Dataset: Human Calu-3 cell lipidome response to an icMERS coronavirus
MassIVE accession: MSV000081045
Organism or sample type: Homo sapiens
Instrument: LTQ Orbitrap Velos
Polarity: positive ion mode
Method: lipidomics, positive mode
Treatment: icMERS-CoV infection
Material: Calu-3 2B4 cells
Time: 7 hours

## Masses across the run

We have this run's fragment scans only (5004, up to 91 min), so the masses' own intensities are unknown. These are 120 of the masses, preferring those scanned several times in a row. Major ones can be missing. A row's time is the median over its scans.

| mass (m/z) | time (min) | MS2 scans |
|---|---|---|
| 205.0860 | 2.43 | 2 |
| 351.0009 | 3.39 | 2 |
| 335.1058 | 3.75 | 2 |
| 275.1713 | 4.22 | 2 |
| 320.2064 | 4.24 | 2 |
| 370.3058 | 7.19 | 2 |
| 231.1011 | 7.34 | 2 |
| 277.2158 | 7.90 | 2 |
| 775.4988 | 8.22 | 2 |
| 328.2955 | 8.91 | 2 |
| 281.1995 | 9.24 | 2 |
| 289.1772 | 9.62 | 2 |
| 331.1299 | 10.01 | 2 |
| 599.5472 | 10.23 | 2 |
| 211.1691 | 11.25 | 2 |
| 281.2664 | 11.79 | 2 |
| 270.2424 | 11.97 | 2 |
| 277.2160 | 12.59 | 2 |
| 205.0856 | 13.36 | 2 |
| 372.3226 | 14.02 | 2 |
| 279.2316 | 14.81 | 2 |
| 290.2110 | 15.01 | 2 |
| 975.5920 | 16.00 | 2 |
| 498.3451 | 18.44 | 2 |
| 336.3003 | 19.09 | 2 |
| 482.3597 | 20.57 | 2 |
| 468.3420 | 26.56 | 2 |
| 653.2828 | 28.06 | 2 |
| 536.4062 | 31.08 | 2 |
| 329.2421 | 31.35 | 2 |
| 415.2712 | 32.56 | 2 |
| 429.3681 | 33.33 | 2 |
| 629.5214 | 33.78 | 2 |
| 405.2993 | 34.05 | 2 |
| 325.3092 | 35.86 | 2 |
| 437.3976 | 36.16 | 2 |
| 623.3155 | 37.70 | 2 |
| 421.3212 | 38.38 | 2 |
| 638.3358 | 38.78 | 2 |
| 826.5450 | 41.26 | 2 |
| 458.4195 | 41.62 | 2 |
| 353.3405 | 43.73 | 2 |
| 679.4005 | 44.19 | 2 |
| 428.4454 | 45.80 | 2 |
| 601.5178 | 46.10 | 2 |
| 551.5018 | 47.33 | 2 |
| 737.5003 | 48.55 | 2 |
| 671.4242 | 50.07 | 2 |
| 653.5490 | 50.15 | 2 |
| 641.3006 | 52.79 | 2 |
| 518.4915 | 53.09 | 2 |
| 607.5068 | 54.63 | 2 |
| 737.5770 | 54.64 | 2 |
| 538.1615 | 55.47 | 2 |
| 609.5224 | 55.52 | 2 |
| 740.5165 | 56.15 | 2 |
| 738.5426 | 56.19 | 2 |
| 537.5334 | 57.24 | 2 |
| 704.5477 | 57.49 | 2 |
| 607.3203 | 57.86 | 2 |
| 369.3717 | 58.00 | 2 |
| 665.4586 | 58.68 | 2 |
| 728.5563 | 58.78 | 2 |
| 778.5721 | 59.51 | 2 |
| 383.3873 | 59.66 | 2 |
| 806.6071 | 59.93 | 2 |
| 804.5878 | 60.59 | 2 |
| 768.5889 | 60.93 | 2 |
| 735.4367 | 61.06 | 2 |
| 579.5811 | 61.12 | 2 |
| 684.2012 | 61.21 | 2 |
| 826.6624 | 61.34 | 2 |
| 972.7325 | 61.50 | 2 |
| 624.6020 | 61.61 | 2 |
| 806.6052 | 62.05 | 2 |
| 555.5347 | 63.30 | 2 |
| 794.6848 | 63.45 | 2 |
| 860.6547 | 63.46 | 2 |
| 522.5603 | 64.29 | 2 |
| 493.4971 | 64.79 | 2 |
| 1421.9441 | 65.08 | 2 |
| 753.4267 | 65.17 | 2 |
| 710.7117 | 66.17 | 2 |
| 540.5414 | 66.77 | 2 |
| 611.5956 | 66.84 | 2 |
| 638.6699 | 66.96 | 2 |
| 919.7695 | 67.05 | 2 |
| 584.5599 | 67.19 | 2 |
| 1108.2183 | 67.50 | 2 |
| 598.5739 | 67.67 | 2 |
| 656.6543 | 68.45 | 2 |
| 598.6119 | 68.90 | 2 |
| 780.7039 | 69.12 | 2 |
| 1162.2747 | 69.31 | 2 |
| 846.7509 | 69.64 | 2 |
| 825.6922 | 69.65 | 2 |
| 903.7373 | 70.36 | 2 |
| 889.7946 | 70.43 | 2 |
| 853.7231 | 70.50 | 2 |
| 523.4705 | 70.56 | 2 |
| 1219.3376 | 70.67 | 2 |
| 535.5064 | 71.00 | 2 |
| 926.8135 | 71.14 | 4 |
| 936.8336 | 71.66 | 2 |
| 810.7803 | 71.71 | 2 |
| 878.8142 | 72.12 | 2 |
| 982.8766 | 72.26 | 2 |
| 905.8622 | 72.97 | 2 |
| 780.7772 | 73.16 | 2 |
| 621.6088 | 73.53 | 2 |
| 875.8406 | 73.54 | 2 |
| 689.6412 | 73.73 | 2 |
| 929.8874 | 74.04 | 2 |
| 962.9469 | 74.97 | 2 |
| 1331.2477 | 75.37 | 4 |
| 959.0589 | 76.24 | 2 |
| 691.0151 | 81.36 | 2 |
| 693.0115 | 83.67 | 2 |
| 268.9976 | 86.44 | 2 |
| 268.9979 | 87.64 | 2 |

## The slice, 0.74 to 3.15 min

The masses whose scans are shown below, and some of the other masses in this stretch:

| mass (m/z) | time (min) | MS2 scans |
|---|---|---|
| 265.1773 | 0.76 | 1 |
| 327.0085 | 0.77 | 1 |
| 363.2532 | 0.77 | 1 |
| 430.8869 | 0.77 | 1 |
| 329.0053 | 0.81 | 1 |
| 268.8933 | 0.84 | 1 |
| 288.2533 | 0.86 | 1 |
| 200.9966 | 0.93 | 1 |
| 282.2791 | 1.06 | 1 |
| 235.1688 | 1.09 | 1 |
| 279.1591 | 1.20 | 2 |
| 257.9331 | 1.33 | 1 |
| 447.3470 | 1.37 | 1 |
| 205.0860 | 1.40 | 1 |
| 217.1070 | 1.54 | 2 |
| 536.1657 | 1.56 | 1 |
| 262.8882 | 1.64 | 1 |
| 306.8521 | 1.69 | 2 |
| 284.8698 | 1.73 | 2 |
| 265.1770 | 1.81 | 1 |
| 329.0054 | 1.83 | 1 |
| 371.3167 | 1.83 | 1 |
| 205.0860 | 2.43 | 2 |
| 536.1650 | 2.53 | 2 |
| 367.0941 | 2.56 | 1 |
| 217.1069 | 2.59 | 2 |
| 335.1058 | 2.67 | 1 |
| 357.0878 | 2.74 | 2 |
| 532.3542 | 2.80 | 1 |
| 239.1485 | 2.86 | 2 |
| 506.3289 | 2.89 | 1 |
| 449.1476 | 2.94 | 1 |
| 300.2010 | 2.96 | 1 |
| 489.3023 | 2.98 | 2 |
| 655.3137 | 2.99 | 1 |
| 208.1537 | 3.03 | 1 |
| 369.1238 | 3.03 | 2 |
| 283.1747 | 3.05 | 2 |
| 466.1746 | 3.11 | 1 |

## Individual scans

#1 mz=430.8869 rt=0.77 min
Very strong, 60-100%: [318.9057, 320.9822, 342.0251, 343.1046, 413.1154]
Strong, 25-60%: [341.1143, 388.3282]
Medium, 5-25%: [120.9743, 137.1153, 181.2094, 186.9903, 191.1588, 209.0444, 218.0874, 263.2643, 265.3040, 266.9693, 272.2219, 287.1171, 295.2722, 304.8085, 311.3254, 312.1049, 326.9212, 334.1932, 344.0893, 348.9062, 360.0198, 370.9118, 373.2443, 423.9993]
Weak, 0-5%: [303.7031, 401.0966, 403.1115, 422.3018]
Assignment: Reads as inorganic or metal-containing ion. A better scan would help confirm this.

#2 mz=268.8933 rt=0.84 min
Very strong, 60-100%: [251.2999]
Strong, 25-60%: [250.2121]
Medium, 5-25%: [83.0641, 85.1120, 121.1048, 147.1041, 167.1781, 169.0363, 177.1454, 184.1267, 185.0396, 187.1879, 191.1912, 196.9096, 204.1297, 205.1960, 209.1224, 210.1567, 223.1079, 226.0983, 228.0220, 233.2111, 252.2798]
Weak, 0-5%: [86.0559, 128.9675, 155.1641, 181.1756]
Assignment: Reads as inorganic or metal-containing ion. A better scan would help confirm this.

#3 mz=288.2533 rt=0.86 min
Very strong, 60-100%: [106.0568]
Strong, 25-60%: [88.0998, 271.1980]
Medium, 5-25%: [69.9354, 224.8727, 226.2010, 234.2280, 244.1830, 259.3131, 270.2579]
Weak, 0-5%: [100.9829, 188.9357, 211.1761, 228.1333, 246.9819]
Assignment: Best ion formula, uncertain: C16H34NO3+. A better scan would help confirm this. Some main peaks are unassigned, so the spectrum may be mixed.

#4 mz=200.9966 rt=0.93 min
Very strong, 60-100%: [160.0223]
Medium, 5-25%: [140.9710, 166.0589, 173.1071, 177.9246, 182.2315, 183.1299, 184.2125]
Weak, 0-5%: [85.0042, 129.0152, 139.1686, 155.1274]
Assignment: Reads as inorganic or metal-containing ion. A better scan would help confirm this.

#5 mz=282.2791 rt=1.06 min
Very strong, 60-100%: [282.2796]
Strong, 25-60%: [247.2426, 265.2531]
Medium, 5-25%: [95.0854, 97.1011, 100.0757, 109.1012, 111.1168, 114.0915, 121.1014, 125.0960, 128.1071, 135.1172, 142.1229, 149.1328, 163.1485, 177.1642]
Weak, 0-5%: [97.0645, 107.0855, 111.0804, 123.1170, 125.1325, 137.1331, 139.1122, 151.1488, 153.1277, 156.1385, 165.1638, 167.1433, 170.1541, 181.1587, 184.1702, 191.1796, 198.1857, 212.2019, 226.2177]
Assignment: Tentatively the lipid FA 18:1 amide (C18H35NO, [M+H]+).
Peaks: 95.0854 = C7H11+; 97.0645 = C6H9O+; 97.1011 = C7H13+; 100.0757 = C5H10NO+; 107.0855 = C8H11+; 109.1012 = C8H13+; 111.0804 = C7H11O+; 111.1168 = C8H15+; 114.0915 = C6H12NO+; 121.1014 = C9H13+; 123.1170 = C9H15+; 125.0960 = C8H13O+; 125.1325 = C9H17+; 128.1071 = C7H14NO+; 135.1172 = C10H15+; 137.1331 = C10H17+; 139.1122 = C9H15O+; 142.1229 = C8H16NO+; 149.1328 = C11H17+; 151.1488 = C11H19+; 153.1277 = C10H17O+; 156.1385 = C9H18NO+; 165.1638 = C12H21+; 167.1433 = C11H19O+; 170.1541 = C10H20NO+; 181.1587 = C12H21O+; 184.1702 = C11H22NO+ (C7H14 lost); 198.1857 = C12H24NO+ (C6H12 lost); 212.2019 = C13H26NO+ (C5H10 lost); 226.2177 = C14H28NO+ (C4H8 lost); 247.2426 = C18H31+ (H2O + NH3 lost); 265.2531 = C18H33O+ (NH3 lost); 282.2796 = precursor

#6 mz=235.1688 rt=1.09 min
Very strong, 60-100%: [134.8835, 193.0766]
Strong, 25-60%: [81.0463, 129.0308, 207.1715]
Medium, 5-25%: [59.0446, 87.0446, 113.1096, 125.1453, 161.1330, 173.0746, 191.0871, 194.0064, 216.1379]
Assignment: Best ion formula, uncertain: C15H23O2+. A better scan would help confirm this. Some main peaks are unassigned, so the spectrum may be mixed.

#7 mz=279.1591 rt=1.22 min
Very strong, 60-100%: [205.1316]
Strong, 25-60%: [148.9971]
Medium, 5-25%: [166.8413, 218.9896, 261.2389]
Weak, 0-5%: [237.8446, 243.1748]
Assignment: The ion is C16H23O4+. A better scan would help confirm this. Some main peaks are unassigned, so the spectrum may be mixed.

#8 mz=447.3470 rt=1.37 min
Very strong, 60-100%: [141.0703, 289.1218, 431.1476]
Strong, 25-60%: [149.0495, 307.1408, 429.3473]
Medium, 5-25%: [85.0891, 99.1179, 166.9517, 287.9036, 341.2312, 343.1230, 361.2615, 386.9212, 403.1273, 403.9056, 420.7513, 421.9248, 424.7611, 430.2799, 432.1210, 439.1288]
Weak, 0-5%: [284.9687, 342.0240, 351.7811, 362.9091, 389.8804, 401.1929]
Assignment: Best ion formula, uncertain: C28H47O4+. A better scan would help confirm this. Some main peaks are unassigned, so the spectrum may be mixed.

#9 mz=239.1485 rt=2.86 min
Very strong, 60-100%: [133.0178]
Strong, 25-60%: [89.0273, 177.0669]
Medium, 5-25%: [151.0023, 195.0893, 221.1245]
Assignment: The ion is C10H23O6+. A better scan would help confirm this. Some main peaks are unassigned, so the spectrum may be mixed.

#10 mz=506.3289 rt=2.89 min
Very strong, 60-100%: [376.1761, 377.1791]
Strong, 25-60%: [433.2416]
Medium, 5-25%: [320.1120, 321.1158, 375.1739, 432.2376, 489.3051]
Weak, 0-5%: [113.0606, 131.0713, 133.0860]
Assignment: Best ion formula, uncertain: C29H47NO4P+. The selected precursor is its M+2 isotope peak.

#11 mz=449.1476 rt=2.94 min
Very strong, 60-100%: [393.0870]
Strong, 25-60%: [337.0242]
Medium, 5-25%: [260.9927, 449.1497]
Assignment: Best ion formula, uncertain: C19H31O8P2+. A better scan would help confirm this.
Candidates for C19H30O8P2 [M+H]+, with the chance of each: CC(C)(C)c1ccc(OP2(=O)OCC3(COP(=O)(O)OC3)CO2)c(C(C)(C)C)c1 (0.32); none of these (0.68)
Peaks: 260.9927 = C5H11O8P2+; 337.0242 = C11H15O8P2+; 393.0870 = C15H23O8P2+ (C4H8 lost); 449.1497 = precursor

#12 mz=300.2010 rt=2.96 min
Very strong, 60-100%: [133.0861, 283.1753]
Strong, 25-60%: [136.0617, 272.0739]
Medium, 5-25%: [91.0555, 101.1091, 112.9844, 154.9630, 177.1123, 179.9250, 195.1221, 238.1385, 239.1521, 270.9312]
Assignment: Best structure, with high confidence: Hexaethylene glycol, OCCOCCOCCOCCOCCOCCO (C12H26O7, [M+NH4]+). Class: Organooxygen compounds. A better scan would help confirm this.
Candidates for C12H26O7 [M+NH4]+, with the chance of each: Hexaethylene glycol, OCCOCCOCCOCCOCCOCCO (0.90); none of these (0.10)
Peaks: 133.0861 = C6H13O3+ (*CCOCCOCCO); 195.1221 = C8H19O5+ (*OCCOCCOCCOCCO); 283.1753 = C12H27O7+ (NH3 lost)

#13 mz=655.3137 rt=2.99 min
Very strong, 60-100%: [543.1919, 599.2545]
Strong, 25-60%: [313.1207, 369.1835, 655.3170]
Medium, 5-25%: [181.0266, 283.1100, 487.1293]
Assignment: Neutral losses: C4H8 to 599.2545. Ranked ion formulas (unconfirmed): C40H44N2NaO5+ 0.39.

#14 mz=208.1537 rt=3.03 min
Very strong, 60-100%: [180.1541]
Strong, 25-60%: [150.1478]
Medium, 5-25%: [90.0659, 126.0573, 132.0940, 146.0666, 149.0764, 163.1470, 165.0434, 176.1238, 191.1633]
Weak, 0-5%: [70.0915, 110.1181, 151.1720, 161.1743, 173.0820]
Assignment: Best ion formula, uncertain: C9H22NO4+. A better scan would help confirm this. Some main peaks are unassigned, so the spectrum may be mixed.

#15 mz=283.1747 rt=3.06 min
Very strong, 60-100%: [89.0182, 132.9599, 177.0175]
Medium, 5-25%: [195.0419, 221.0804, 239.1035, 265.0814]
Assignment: The ion is C12H27O7+. A better scan would help confirm this. Some main peaks are unassigned, so the spectrum may be mixed.

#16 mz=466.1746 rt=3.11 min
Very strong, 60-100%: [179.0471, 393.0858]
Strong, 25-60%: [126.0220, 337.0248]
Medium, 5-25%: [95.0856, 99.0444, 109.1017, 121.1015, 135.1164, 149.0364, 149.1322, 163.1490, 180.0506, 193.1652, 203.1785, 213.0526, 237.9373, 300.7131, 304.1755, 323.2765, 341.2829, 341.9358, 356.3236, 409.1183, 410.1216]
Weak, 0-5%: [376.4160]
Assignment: Fragments with one fitting formula: 163.1490 C12H19+, 149.1322 C11H17+, 135.1164 C10H15+, 121.1015 C9H13+, 109.1017 C8H13+, 99.0444 C5H7O2+, 95.0856 C7H11+.

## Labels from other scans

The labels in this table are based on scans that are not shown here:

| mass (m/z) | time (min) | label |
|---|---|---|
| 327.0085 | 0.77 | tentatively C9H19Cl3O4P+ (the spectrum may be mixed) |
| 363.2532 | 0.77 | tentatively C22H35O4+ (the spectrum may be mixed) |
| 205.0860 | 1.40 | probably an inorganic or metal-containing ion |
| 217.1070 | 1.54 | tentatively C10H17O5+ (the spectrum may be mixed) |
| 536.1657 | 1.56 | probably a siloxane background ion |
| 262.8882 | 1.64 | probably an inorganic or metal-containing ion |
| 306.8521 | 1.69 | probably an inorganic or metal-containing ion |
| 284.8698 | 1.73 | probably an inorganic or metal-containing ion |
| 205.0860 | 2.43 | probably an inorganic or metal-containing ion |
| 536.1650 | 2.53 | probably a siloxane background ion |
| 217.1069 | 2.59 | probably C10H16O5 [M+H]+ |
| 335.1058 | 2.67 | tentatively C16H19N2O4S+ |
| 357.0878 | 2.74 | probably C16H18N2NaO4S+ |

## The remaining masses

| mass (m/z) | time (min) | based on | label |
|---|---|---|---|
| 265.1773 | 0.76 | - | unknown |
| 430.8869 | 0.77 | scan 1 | probably an inorganic or metal-containing ion |
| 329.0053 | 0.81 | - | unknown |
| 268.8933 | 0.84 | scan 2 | probably an inorganic or metal-containing ion |
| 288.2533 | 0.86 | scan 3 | tentatively C16H34NO3+ (the spectrum may be mixed) |
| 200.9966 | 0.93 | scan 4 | probably an inorganic or metal-containing ion |
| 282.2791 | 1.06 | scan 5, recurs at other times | tentatively FA 18:1 amide, C18H35NO [M+H]+, usually a lab contaminant (perhaps background, or a peak's tail) |
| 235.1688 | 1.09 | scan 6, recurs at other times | tentatively C15H23O2+ (the spectrum may be mixed) (perhaps background, or a peak's tail) |
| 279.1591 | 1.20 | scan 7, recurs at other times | probably C16H23O4+ (the spectrum may be mixed) (perhaps background, or a peak's tail) |
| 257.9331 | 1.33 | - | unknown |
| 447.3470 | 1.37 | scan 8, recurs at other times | tentatively C28H47O4+ (the spectrum may be mixed) (perhaps background, or a peak's tail) |
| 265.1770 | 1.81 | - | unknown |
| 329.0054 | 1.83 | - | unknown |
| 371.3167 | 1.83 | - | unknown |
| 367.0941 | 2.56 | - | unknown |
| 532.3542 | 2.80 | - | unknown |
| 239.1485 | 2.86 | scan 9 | probably C10H23O6+ (the spectrum may be mixed) |
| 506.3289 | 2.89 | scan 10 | perhaps an isotope peak of C29H47NO4P+ |
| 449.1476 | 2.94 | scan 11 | tentatively C19H31O8P2+ |
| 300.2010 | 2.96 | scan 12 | likely Hexaethylene glycol, C12H26O7 [M+NH4]+, usually a lab contaminant |
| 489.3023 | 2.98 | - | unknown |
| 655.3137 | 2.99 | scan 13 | unknown |
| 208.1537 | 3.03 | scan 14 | tentatively C9H22NO4+ (the spectrum may be mixed) |
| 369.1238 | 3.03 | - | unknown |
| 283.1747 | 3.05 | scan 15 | probably C12H27O7+ (the spectrum may be mixed) |
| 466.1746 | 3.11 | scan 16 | unknown |